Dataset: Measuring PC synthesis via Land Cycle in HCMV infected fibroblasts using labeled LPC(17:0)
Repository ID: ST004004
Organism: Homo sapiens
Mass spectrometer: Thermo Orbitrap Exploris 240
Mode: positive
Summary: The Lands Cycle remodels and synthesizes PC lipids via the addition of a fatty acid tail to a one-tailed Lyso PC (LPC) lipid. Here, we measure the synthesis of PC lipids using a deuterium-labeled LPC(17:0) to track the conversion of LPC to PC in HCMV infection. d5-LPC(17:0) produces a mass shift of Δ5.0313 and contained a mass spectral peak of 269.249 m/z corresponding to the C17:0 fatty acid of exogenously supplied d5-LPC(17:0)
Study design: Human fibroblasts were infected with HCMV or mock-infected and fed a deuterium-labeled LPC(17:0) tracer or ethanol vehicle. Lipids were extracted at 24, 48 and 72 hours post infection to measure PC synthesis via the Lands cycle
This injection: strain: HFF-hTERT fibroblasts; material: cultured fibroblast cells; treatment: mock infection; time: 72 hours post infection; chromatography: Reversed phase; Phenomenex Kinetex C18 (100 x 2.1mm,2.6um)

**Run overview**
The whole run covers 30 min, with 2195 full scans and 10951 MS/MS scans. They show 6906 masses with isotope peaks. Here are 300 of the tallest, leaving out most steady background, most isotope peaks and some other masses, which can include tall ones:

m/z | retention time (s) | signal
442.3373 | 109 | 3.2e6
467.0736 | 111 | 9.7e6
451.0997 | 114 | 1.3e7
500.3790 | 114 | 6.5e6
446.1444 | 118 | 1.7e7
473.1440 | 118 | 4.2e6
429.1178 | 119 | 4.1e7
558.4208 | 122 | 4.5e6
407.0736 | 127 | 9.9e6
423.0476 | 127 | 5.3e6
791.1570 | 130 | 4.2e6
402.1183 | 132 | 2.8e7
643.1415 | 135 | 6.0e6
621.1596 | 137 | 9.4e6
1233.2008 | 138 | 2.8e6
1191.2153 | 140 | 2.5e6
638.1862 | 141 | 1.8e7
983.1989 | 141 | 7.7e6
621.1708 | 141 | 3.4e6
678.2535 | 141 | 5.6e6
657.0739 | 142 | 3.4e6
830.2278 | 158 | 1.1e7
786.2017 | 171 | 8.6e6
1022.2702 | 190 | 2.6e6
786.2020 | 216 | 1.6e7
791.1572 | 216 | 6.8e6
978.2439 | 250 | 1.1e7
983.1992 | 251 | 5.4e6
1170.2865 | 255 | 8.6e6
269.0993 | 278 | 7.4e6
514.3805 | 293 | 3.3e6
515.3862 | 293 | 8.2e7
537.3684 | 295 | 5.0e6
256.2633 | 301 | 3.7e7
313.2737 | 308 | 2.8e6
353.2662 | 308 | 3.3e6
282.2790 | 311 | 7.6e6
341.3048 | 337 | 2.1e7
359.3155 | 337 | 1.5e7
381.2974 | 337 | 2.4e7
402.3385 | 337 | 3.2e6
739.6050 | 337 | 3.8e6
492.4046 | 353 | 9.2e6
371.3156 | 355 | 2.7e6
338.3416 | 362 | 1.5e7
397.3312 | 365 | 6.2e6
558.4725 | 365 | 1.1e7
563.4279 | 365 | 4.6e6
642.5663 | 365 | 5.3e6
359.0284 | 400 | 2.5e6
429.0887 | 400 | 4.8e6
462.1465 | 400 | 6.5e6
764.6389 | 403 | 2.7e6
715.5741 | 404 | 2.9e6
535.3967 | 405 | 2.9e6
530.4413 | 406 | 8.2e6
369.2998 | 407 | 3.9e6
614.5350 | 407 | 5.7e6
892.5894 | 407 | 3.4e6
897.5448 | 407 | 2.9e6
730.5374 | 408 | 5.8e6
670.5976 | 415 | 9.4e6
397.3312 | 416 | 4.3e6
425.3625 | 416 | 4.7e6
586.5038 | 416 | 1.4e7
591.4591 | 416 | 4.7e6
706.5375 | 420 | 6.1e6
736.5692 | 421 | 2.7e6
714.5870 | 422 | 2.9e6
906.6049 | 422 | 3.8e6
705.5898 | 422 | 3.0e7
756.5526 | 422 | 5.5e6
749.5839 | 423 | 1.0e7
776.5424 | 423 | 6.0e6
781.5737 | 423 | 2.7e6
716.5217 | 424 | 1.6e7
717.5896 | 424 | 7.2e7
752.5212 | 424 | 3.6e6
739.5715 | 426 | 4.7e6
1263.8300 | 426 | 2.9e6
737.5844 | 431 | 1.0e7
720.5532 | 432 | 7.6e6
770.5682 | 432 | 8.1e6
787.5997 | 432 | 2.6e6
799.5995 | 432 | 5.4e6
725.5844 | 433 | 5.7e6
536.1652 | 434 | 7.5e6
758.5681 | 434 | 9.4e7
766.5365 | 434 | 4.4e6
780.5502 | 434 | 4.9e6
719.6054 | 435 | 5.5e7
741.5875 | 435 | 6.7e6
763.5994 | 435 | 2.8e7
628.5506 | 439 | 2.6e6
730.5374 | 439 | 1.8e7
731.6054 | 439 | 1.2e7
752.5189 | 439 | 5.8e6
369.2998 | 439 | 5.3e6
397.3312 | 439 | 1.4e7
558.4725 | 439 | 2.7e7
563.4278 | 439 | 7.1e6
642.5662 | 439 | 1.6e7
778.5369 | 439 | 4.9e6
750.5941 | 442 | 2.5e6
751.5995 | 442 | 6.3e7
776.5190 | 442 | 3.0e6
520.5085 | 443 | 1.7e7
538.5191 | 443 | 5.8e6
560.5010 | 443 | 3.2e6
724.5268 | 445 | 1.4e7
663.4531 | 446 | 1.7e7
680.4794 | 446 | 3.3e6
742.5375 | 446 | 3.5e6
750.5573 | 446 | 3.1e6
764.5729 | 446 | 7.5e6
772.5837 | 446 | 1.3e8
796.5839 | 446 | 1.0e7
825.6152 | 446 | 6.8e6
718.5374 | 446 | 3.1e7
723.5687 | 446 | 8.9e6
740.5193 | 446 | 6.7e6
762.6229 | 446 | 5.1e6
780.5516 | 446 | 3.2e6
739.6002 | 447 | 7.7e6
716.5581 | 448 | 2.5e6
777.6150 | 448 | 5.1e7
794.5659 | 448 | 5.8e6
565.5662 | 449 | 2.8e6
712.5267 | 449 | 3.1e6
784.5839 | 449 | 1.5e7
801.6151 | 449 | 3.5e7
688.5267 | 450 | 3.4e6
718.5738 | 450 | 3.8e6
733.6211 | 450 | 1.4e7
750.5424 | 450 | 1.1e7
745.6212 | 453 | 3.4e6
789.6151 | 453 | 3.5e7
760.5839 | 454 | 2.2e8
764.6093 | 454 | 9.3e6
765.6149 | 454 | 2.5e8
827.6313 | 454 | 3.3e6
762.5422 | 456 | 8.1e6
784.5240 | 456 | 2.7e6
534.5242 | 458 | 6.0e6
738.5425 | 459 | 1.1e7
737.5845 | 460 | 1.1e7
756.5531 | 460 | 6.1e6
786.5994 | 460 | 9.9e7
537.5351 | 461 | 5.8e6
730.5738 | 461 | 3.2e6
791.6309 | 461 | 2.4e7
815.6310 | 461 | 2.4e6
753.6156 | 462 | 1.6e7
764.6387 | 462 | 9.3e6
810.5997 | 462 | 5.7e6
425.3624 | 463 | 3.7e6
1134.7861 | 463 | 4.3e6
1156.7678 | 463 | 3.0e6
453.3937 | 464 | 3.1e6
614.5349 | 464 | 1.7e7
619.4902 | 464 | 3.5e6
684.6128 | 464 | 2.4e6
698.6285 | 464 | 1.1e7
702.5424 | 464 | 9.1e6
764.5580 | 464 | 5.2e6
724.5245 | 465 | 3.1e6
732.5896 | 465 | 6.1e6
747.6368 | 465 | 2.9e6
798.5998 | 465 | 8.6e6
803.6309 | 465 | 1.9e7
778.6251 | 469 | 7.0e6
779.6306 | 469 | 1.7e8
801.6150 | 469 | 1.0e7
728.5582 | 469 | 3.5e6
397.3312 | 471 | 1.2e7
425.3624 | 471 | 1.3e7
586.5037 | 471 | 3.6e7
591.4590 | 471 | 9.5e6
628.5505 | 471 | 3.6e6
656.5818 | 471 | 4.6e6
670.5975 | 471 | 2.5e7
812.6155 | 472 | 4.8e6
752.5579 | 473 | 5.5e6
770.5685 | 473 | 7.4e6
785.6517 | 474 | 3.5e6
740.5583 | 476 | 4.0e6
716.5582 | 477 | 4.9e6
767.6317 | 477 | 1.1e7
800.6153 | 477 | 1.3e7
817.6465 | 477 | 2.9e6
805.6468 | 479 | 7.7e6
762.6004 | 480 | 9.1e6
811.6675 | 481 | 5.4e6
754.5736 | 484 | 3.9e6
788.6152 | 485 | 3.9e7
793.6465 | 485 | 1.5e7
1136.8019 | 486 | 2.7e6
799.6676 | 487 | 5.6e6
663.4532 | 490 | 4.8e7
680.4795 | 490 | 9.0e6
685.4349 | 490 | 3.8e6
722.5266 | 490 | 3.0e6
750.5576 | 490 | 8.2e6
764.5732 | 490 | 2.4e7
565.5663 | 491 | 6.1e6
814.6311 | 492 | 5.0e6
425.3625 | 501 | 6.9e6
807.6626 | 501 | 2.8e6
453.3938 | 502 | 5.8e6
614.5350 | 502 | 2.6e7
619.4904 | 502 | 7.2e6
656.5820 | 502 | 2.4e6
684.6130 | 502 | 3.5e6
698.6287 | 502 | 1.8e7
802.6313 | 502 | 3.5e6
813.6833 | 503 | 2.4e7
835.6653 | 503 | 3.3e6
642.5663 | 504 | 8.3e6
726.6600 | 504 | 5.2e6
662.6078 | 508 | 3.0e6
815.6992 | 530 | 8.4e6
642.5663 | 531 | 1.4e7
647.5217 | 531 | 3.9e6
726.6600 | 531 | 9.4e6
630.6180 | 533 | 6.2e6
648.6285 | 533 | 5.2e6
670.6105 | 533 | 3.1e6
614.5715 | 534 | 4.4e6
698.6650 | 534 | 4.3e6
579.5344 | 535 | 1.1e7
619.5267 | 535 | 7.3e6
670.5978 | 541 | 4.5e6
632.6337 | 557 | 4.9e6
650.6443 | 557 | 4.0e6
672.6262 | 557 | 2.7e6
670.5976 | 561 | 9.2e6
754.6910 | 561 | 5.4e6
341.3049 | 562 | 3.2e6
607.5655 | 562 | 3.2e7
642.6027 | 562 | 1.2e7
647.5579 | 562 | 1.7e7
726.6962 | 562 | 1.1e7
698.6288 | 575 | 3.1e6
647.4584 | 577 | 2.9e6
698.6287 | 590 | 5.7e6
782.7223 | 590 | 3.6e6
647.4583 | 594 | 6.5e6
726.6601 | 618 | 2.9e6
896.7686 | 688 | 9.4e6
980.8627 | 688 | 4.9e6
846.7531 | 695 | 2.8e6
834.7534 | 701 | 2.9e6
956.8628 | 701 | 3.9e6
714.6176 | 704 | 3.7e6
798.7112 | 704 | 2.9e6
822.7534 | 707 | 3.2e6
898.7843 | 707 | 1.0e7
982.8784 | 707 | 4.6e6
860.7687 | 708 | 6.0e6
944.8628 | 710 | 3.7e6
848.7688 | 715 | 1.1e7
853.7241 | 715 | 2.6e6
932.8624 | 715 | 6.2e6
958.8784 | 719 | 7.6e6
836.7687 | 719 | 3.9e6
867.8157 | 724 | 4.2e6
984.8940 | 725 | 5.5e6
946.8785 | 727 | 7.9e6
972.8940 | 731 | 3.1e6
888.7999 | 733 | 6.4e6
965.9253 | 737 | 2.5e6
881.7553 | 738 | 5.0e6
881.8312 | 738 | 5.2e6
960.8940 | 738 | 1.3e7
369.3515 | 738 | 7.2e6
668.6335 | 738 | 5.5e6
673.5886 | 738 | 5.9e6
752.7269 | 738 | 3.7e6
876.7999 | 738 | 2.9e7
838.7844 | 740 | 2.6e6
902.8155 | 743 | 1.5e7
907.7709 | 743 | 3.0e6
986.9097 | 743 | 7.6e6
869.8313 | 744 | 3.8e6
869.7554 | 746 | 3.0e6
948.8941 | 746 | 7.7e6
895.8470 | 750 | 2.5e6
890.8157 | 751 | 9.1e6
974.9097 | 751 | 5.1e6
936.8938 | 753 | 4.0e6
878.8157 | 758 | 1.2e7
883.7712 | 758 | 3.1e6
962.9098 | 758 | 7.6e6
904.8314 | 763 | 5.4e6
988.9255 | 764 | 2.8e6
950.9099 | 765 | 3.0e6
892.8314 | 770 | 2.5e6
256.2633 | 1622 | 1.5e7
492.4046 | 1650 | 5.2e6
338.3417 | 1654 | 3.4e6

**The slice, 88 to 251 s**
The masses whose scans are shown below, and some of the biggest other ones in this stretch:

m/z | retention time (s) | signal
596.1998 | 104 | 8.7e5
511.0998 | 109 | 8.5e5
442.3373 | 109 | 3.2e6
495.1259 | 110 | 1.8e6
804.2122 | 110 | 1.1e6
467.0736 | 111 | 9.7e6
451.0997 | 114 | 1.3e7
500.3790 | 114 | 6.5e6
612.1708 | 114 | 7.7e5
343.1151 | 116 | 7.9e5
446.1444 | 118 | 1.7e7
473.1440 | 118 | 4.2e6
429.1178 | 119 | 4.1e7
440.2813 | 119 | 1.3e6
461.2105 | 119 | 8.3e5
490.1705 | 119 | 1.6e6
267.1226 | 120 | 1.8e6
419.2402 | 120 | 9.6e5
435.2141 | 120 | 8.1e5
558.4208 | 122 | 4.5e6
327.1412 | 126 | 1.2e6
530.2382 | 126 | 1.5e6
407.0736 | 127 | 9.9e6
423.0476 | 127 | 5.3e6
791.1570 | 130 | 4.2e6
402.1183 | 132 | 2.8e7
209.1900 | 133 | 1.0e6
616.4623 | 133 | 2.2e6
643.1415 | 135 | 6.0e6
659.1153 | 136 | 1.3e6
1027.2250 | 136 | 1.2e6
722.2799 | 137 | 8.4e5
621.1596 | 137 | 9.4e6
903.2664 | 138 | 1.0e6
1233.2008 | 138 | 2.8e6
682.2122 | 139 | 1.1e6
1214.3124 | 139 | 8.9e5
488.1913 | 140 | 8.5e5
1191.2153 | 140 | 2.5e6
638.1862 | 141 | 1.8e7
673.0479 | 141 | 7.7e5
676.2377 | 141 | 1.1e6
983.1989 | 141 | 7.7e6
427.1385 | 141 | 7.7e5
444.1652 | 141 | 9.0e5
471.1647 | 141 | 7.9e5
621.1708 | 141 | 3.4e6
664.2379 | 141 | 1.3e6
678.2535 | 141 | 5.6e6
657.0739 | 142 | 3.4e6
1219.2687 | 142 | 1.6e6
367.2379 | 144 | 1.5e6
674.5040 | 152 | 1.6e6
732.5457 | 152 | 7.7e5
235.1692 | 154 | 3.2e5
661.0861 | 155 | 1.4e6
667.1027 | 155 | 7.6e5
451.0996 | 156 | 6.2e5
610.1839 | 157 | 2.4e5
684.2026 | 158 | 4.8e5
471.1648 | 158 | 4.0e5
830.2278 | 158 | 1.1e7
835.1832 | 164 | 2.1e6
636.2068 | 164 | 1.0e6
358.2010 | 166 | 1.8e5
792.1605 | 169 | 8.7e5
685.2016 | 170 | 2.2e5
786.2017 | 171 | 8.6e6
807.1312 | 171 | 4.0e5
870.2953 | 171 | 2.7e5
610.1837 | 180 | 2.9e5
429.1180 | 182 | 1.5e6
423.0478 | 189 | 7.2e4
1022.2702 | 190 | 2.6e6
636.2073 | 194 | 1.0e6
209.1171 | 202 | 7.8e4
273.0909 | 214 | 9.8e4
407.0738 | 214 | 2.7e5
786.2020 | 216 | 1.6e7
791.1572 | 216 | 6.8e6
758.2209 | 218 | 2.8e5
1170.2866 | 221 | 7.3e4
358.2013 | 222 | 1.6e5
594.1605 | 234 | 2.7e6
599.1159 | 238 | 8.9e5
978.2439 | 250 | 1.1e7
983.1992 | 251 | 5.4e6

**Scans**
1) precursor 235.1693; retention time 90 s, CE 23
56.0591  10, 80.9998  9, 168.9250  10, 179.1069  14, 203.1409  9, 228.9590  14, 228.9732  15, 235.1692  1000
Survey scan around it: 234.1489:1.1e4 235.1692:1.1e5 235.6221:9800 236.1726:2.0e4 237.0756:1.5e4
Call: Composition C15H23O2+; not identified further. This scan alone may not settle the call.

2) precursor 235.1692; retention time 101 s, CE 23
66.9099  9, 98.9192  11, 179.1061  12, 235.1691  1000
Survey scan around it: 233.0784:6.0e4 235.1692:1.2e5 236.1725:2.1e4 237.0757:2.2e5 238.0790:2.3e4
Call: Composition C15H23O2+; not identified further.

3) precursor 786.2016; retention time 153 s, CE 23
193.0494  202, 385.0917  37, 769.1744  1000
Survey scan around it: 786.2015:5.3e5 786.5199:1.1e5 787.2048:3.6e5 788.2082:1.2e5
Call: Likely O=C1OCCOC(=O)c2ccc(cc2)C(=O)OCCOC(=O)c2ccc(cc2)C(=O)OCCOC(=O)c2ccc(cc2)C(=O)OCCOC(=O)c2ccc1cc2 (C40H32O16, [M+NH4]+). Confidence 0.72.
Structure candidates for C40H32O16 [M+NH4]+, most likely first:
  O=C1OCCOC(=O)c2ccc(cc2)C(=O)OCCOC(=O)c2ccc(cc2)C(=O)OCCOC(=O)c2ccc(cc2)C(=O)OCCOC(=O)c2ccc1cc2 72%
  none of these 28%
Annotated peaks:
  193.0494 C10H9O4+
  769.1744 C40H33O16+ (loss of NH3)

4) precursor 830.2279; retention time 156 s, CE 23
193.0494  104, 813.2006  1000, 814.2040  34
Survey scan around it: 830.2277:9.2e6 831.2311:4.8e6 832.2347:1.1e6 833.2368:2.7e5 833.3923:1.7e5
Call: Tentatively O=C1OCCOCCOC(=O)c2ccc(cc2)C(=O)OCCOC(=O)c2ccc(cc2)C(=O)OCCOC(=O)c2ccc(cc2)C(=O)OCCOC(=O)c2ccc1cc2 (C42H36O17, [M+NH4]+). Confidence 0.54.
Structure candidates for C42H36O17 [M+NH4]+, most likely first:
  O=C1OCCOCCOC(=O)c2ccc(cc2)C(=O)OCCOC(=O)c2ccc(cc2)C(=O)OCCOC(=O)c2ccc(cc2)C(=O)OCCOC(=O)c2ccc1cc2 54%
  none of these 46%
Annotated peaks:
  193.0494 C10H9O4+
  813.2006 C42H37O17+ (loss of NH3)

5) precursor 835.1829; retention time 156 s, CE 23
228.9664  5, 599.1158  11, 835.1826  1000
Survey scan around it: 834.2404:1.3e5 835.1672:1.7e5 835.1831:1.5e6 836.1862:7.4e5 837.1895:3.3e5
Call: Comes out with scan 4, and together they fit one molecule, C42H36O17, as [M+NH4]+ there and [M+Na]+ here. That would make the ion C42H36NaO17+.
Annotated peaks:
  599.1158 C30H24NaO12+
  835.1826 precursor

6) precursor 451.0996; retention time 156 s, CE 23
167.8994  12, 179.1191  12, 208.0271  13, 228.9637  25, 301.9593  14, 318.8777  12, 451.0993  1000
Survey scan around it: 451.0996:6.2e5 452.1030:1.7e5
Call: Ion formula probably C22H20NaO9+. Another ion of the same compound would help confirm this.

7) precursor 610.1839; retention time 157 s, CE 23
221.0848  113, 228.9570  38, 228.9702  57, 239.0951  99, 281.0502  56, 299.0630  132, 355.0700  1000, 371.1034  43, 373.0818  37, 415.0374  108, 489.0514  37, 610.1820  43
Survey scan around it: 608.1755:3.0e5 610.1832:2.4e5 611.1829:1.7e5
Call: Likely siloxane background ion. Confidence 0.95.

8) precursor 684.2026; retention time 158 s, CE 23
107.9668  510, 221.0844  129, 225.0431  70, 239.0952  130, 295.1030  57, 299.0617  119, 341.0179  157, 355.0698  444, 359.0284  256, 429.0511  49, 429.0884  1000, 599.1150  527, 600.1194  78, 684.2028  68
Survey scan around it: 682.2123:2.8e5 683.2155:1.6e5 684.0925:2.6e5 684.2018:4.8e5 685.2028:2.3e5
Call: Likely siloxane background ion. Confidence 0.95.

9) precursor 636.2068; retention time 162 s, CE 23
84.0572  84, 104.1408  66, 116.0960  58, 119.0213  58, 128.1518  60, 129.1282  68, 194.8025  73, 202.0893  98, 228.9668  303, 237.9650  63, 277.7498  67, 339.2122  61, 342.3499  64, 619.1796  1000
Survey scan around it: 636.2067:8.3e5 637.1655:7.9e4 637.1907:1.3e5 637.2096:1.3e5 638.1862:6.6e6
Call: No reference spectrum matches. Formula candidates: C31H36F2NO9S+, score 0.09. Mass differences fit NH3 to 619.1796.

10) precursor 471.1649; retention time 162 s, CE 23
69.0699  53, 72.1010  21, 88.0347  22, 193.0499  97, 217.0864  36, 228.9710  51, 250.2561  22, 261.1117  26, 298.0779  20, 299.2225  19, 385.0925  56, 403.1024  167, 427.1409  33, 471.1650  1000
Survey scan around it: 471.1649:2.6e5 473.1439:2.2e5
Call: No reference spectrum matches. No confident formula. Mass differences fit C5H8 to 403.1024.

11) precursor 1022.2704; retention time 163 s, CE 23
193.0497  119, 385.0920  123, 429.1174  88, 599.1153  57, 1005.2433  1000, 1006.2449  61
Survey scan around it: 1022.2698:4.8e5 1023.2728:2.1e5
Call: Ion formula probably C52H48NO21+. Another ion of the same compound would help confirm this. Confidence 0.66.
Annotated peaks:
  193.0497 C10H9O4+
  385.0920 C20H17O8+
  429.1174 C22H21O9+
  1005.2433 C52H45O21+ (loss of NH3)

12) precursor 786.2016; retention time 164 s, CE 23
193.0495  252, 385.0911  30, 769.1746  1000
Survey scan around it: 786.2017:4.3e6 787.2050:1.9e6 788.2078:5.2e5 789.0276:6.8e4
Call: Likely O=C1OCCOC(=O)c2ccc(cc2)C(=O)OCCOC(=O)c2ccc(cc2)C(=O)OCCOC(=O)c2ccc(cc2)C(=O)OCCOC(=O)c2ccc1cc2 (C40H32O16, [M+NH4]+). Confidence 0.72.
Structure candidates for C40H32O16 [M+NH4]+, most likely first:
  O=C1OCCOC(=O)c2ccc(cc2)C(=O)OCCOC(=O)c2ccc(cc2)C(=O)OCCOC(=O)c2ccc(cc2)C(=O)OCCOC(=O)c2ccc1cc2 72%
  none of these 28%
Annotated peaks:
  193.0495 C10H9O4+
  769.1746 C40H33O16+ (loss of NH3)

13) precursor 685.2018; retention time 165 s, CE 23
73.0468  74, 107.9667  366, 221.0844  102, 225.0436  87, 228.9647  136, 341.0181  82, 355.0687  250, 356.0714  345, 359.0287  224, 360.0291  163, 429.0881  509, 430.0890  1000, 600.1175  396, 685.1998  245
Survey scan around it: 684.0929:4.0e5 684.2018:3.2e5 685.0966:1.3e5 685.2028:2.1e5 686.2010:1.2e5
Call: Likely siloxane background ion. Confidence 0.95.

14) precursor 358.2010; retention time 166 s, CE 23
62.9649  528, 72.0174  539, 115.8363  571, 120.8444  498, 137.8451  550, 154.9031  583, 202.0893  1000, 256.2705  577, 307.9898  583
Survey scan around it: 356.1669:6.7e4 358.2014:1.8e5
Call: Ion formula probably C21H28NO4+. This scan alone may not settle the call. Some main peaks are unassigned, so the spectrum may be mixed.

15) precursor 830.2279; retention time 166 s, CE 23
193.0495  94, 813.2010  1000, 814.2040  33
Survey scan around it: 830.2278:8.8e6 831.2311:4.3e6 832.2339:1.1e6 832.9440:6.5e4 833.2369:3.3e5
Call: Tentatively O=C1OCCOCCOC(=O)c2ccc(cc2)C(=O)OCCOC(=O)c2ccc(cc2)C(=O)OCCOC(=O)c2ccc(cc2)C(=O)OCCOC(=O)c2ccc1cc2 (C42H36O17, [M+NH4]+). Confidence 0.54.
Structure candidates for C42H36O17 [M+NH4]+, most likely first:
  O=C1OCCOCCOC(=O)c2ccc(cc2)C(=O)OCCOC(=O)c2ccc(cc2)C(=O)OCCOC(=O)c2ccc(cc2)C(=O)OCCOC(=O)c2ccc1cc2 54%
  none of these 46%
Annotated peaks:
  193.0495 C10H9O4+
  813.2010 C42H37O17+ (loss of NH3)

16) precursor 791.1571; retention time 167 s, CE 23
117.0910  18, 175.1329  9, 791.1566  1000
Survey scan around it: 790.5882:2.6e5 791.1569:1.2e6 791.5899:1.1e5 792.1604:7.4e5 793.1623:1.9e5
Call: Tentatively O=C1OCCOC(=O)c2ccc(cc2)C(=O)OCCOC(=O)c2ccc1cc2 (C20H16O8, [2M+Na]+). Another ion of the same compound would help confirm this. Confidence 0.55.
Annotated peaks:
  117.0910 C6H13O2+
  791.1566 precursor

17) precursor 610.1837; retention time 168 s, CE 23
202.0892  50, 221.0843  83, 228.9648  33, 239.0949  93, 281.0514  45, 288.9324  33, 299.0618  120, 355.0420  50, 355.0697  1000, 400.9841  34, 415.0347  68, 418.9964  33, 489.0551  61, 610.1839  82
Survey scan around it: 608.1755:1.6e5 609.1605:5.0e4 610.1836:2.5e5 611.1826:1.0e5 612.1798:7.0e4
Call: Likely siloxane background ion. Confidence 0.95.

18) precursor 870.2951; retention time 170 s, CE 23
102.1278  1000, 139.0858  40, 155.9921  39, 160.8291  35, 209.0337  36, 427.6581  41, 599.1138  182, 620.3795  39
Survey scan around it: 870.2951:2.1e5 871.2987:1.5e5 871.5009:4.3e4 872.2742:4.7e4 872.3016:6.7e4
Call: Ion formula probably C46H48NO16+. Another ion of the same compound would help confirm this. Confidence 0.50.
Annotated peaks:
  102.1278 C6H16N+

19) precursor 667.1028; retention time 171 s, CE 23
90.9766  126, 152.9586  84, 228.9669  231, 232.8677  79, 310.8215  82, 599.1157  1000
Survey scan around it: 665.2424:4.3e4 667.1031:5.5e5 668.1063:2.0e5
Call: Likely inorganic or metal-containing ion. Confidence 0.65.

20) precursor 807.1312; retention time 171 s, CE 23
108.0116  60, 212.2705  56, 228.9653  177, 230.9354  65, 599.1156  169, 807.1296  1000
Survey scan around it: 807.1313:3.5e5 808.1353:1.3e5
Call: This mass peaks at the same time as that of scan 3, and the two masses fit one molecule, C40H32O16, as [M+NH4]+ there and [M+K]+ here. The ion is then C40H32KO16+.

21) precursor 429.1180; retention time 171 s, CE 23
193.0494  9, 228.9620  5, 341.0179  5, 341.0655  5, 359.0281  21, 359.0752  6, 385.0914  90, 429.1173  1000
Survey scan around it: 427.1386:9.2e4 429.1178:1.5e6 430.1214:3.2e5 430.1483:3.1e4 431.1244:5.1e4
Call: Likely siloxane background ion. This scan alone may not settle the call. Confidence 0.93.

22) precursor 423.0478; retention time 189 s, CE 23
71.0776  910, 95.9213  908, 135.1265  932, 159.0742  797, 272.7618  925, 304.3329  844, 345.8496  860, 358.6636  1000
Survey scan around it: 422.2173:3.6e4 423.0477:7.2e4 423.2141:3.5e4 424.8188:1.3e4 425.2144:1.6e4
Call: Ion formula probably C20H16KO8+. Another ion of the same compound would help confirm this.

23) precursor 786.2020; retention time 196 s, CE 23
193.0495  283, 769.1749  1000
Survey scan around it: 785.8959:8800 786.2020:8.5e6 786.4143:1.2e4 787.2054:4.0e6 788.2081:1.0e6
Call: This mass peaks at the same time as that of scan 16, and the two masses fit one molecule, C20H16O8, as [2M+Na]+ there and [2M+NH4]+ here. Without that clue: Likely O=C1OCCOC(=O)c2ccc(cc2)C(=O)OCCOC(=O)c2ccc(cc2)C(=O)OCCOC(=O)c2ccc(cc2)C(=O)OCCOC(=O)c2ccc1cc2 (C40H32O16, [M+NH4]+). Confidence 0.72.
Structure candidates for C40H32O16 [M+NH4]+, most likely first:
  O=C1OCCOC(=O)c2ccc(cc2)C(=O)OCCOC(=O)c2ccc(cc2)C(=O)OCCOC(=O)c2ccc(cc2)C(=O)OCCOC(=O)c2ccc1cc2 72%
  none of these 28%
Annotated peaks:
  193.0495 C10H9O4+
  769.1749 C40H33O16+ (loss of NH3)

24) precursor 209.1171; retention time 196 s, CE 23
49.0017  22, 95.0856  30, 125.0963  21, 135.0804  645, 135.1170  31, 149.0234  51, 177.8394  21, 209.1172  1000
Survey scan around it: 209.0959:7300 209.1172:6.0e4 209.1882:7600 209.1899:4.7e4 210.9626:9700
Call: Composition C12H17O3+; not identified further. Confidence 0.99.
Annotated peaks:
  95.0856 C7H11+
  135.0804 C9H11O+ (loss of C3H6O2)
  135.1170 C10H15+ (loss of C2H2O3)
  209.1172 precursor

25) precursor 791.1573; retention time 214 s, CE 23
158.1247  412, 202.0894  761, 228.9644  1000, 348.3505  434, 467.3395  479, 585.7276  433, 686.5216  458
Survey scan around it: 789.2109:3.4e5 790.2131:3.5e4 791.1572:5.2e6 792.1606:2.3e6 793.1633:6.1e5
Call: This mass peaks at the same time as that of scan 23, and the two masses fit one molecule, C40H32O16, as [M+NH4]+ there and [M+Na]+ here. So this ion is probably C40H32NaO16+.

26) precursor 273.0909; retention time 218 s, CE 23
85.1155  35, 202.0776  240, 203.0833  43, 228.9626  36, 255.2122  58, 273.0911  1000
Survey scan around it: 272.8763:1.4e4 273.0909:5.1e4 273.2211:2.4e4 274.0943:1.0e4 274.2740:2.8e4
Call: Ion formula probably C19H13O2+. Confidence 0.75.
Structure candidates for C19H12O2 [M+H]+, most likely first:
  alpha-Naphthoflavone, O=c1cc(-c2ccccc2)oc2c1ccc1ccccc12 16%
  5,6-Benzoflavone, O=c1cc(-c2ccccc2)oc2ccc3ccccc3c12 3%
  none of these 81%
Annotated peaks:
  202.0776 C16H10+•
  273.0911 precursor

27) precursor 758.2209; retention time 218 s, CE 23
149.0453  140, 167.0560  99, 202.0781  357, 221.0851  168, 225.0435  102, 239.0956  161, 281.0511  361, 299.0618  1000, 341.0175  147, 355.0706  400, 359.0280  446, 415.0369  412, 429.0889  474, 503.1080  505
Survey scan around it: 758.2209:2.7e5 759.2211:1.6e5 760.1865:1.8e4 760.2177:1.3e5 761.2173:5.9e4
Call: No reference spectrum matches. No confident formula.

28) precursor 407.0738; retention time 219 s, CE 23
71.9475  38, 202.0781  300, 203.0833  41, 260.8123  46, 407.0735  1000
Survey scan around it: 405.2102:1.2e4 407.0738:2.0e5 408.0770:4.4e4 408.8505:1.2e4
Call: Ion formula probably C20H16NaO8+. Confidence 0.52.
Annotated peaks:
  202.0781 C16H10+•
  407.0735 precursor

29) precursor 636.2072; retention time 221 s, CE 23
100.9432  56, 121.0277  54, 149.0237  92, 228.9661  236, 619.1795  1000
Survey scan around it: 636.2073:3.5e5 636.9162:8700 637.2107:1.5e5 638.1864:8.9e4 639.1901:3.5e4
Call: Ion formula probably C33H34NO12+. This scan alone may not settle the call. Confidence 0.87.
Annotated peaks:
  121.0277 C7H5O2+
  149.0237 C8H5O3+
  619.1795 C33H31O12+ (loss of NH3)

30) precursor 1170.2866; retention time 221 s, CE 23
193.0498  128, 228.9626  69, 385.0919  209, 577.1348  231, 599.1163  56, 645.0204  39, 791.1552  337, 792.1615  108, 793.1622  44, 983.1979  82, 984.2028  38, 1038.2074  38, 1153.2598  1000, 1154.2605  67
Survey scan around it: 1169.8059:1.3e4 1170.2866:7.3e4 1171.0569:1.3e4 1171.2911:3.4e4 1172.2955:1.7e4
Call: Tentatively O=C1OCCOC(=O)c2ccc(cc2)C(=O)OCCOC(=O)c2ccc(cc2)C(=O)OCCOC(=O)c2ccc(cc2)C(=O)OCCOC(=O)c2ccc(cc2)C(=O)OCCOC(=O)c2ccc(cc2)C(=O)OCCOC(=O)c2ccc1cc2 (C60H48O24, [M+NH4]+). Confidence 0.63.
Structure candidates for C60H48O24 [M+NH4]+, most likely first:
  O=C1OCCOC(=O)c2ccc(cc2)C(=O)OCCOC(=O)c2ccc(cc2)C(=O)OCCOC(=O)c2ccc(cc2)C(=O)OCCOC(=O)c2ccc(cc2)C(=O)OCCOC(=O)c2ccc(cc2)C(=O)OCCOC(=O)c2ccc1cc2 63%
  none of these 37%
Annotated peaks:
  193.0498 C10H9O4+
  385.0919 C20H17O8+
  791.1552 C49H27O11+
  1153.2598 C60H49O24+ (loss of NH3)

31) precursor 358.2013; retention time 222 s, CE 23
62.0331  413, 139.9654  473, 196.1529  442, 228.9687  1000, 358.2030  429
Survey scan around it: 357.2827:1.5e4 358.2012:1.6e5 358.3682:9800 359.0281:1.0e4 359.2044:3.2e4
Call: Ion formula probably C21H28NO4+. This scan alone may not settle the call. Some main peaks are unassigned, so the spectrum may be mixed.

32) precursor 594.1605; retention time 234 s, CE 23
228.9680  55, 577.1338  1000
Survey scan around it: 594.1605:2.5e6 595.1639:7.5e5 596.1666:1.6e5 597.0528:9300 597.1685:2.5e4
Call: Ion formula probably C30H28NO12+. Confidence 0.72.
Annotated peaks:
  577.1338 C30H25O12+ (loss of NH3)

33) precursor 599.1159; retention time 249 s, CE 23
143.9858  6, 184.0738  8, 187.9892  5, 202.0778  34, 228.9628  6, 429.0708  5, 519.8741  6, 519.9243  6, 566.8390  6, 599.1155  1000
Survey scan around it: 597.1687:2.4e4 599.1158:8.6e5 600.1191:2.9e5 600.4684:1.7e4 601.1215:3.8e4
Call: Ion formula probably C30H24NaO12+. This scan alone may not settle the call. Confidence 0.83.
Annotated peaks:
  202.0778 C16H10+•
  599.1155 precursor

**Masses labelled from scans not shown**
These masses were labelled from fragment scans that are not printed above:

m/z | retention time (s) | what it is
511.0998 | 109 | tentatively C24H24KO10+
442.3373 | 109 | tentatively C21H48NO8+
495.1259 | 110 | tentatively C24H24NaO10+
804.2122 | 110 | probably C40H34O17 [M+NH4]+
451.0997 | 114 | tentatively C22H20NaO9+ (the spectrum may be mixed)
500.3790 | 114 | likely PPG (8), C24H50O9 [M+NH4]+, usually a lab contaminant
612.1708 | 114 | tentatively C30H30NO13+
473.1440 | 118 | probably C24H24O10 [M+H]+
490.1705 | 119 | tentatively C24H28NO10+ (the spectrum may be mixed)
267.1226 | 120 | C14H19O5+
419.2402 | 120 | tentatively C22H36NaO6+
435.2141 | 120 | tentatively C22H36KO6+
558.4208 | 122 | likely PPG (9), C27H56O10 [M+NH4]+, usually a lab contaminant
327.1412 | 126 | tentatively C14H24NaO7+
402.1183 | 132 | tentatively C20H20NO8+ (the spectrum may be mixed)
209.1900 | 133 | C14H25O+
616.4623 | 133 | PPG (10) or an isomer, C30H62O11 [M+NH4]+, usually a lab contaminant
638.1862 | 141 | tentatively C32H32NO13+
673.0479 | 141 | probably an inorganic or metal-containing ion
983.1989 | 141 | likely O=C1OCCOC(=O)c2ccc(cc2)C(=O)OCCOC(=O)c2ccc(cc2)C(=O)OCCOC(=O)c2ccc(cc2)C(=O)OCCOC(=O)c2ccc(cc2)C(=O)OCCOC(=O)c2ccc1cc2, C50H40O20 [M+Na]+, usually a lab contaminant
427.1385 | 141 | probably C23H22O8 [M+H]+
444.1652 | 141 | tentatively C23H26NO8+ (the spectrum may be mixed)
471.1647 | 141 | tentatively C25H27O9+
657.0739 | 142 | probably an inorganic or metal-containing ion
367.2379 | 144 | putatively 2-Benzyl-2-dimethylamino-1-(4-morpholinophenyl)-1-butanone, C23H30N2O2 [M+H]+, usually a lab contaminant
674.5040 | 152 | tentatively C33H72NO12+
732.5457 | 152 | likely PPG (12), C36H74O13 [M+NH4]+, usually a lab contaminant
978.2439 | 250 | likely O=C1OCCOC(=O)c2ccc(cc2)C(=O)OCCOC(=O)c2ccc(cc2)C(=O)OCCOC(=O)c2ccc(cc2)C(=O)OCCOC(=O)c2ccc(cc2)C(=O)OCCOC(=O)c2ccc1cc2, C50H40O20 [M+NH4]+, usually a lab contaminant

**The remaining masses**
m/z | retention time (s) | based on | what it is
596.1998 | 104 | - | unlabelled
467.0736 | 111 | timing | probably [M+K]+ of the molecule that gives 451.0997 (tentatively C22H20O9)
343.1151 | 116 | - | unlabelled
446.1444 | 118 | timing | probably [M+NH4]+ of the molecule that gives 451.0997 (tentatively C22H20O9)
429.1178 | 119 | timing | probably [M+H]+ of the molecule that gives 451.0997 (tentatively C22H20O9)
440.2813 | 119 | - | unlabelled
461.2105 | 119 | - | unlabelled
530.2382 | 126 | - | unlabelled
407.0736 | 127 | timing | probably [M+Na]+ of the molecule that gives 402.1183 (tentatively C20H16O8)
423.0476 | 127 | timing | probably [M+K]+ of the molecule that gives 402.1183 (tentatively C20H16O8)
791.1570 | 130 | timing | probably [2M+Na]+ of the molecule that gives 402.1183 (tentatively C20H16O8)
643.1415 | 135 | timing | probably [M+Na]+ of the molecule that gives 638.1862 (tentatively C32H28O13)
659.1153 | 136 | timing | probably [M+K]+ of the molecule that gives 638.1862 (tentatively C32H28O13)
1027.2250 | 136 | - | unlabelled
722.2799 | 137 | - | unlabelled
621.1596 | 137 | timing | probably [M+H]+ of the molecule that gives 638.1862 (tentatively C32H28O13)
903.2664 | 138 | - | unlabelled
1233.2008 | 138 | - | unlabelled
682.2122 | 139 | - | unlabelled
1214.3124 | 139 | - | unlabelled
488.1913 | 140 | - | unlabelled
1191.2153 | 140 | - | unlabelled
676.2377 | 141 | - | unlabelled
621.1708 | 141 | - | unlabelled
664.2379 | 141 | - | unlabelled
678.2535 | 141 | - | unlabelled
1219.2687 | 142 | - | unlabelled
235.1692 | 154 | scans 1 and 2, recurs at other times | probably C15H23O2+ (perhaps background, or a peak's tail)
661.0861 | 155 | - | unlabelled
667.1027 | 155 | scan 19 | probably an inorganic or metal-containing ion
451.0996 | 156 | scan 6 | tentatively C22H20NaO9+
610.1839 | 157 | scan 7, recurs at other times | probably a siloxane background ion (perhaps background, or a peak's tail)
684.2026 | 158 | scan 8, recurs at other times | probably a siloxane background ion (perhaps background, or a peak's tail)
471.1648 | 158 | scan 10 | unlabelled
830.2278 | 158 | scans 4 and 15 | tentatively O=C1OCCOCCOC(=O)c2ccc(cc2)C(=O)OCCOC(=O)c2ccc(cc2)C(=O)OCCOC(=O)c2ccc(cc2)C(=O)OCCOC(=O)c2ccc1cc2, C42H36O17 [M+NH4]+, usually a lab contaminant
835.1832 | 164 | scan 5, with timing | probably [M+Na]+ of the molecule that gives 830.2278 (C42H36O17), usually a lab contaminant
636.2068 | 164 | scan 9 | unlabelled
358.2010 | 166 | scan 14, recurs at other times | tentatively C21H28NO4+ (the spectrum may be mixed) (perhaps background, or a peak's tail)
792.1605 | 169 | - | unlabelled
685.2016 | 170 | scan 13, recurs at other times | probably a siloxane background ion (perhaps background, or a peak's tail)
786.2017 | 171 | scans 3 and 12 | likely O=C1OCCOC(=O)c2ccc(cc2)C(=O)OCCOC(=O)c2ccc(cc2)C(=O)OCCOC(=O)c2ccc(cc2)C(=O)OCCOC(=O)c2ccc1cc2, C40H32O16 [M+NH4]+, usually a lab contaminant
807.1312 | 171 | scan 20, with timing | probably [M+K]+ of the molecule that gives 786.2017 (C40H32O16), usually a lab contaminant
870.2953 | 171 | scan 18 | tentatively C46H48NO16+
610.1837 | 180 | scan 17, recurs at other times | probably a siloxane background ion (perhaps background, or a peak's tail)
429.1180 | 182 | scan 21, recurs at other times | probably a siloxane background ion (perhaps background, or a peak's tail)
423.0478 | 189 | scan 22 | tentatively C20H16KO8+
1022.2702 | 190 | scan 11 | tentatively C52H48NO21+
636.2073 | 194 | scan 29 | tentatively C33H34NO12+
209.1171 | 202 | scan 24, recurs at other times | C12H17O3+ (perhaps background, or a peak's tail)
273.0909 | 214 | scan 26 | tentatively C19H13O2+
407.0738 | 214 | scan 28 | tentatively C20H16NaO8+
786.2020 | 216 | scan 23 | likely O=C1OCCOC(=O)c2ccc(cc2)C(=O)OCCOC(=O)c2ccc(cc2)C(=O)OCCOC(=O)c2ccc(cc2)C(=O)OCCOC(=O)c2ccc1cc2, C40H32O16 [M+NH4]+, usually a lab contaminant
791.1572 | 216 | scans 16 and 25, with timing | tentatively O=C1OCCOC(=O)c2ccc(cc2)C(=O)OCCOC(=O)c2ccc1cc2, C20H16O8 [2M+Na]+, usually a lab contaminant, though it may just be [M+Na]+ of the molecule that gives 786.2020 (C40H32O16), usually a lab contaminant
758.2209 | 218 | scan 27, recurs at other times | unlabelled (perhaps background, or a peak's tail)
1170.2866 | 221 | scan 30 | tentatively O=C1OCCOC(=O)c2ccc(cc2)C(=O)OCCOC(=O)c2ccc(cc2)C(=O)OCCOC(=O)c2ccc(cc2)C(=O)OCCOC(=O)c2ccc(cc2)C(=O)OCCOC(=O)c2ccc(cc2)C(=O)OCCOC(=O)c2ccc1cc2, C60H48O24 [M+NH4]+
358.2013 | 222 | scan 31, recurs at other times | tentatively C21H28NO4+ (the spectrum may be mixed) (perhaps background, or a peak's tail)
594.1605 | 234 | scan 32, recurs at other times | tentatively C30H28NO12+ (perhaps background, or a peak's tail)
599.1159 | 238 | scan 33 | tentatively C30H24NaO12+
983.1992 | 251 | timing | probably [M+Na]+ of the molecule that gives 978.2439 (C50H40O20), usually a lab contaminant

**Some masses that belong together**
- At 114 s, 4 masses probably come from one molecule, C22H20O9: 451.0997 [M+Na]+, 429.1178 [M+H]+, 446.1444 [M+NH4]+ and 467.0736 [M+K]+.
- At 132 s, 4 masses probably come from one molecule, C20H16O8: 402.1183 [M+NH4]+, 407.0736 [M+Na]+, 423.0476 [M+K]+ and 791.1570 [2M+Na]+.
- At 141 s, 4 masses probably come from one molecule, C32H28O13: 638.1862 [M+NH4]+, 621.1596 [M+H]+, 643.1415 [M+Na]+ and 659.1153 [M+K]+.
- At 158 s, 2 masses probably come from one molecule, tentatively O=C1OCCOCCOC(=O)c2ccc(cc2)C(=O)OCCOC(=O)c2ccc(cc2)C(=O)OCCOC(=O)c2ccc(cc2)C(=O)OCCOC(=O)c2ccc1cc2 (C42H36O17), usually a lab contaminant: 830.2278 [M+NH4]+ and 835.1832 [M+Na]+.
- At 171 s, 2 masses probably come from one molecule, likely O=C1OCCOC(=O)c2ccc(cc2)C(=O)OCCOC(=O)c2ccc(cc2)C(=O)OCCOC(=O)c2ccc(cc2)C(=O)OCCOC(=O)c2ccc1cc2 (C40H32O16), usually a lab contaminant: 786.2017 [M+NH4]+ and 807.1312 [M+K]+.
- At 250 s, 2 masses probably come from one molecule, likely O=C1OCCOC(=O)c2ccc(cc2)C(=O)OCCOC(=O)c2ccc(cc2)C(=O)OCCOC(=O)c2ccc(cc2)C(=O)OCCOC(=O)c2ccc(cc2)C(=O)OCCOC(=O)c2ccc1cc2 (C50H40O20), usually a lab contaminant: 978.2439 [M+NH4]+ and 983.1992 [M+Na]+.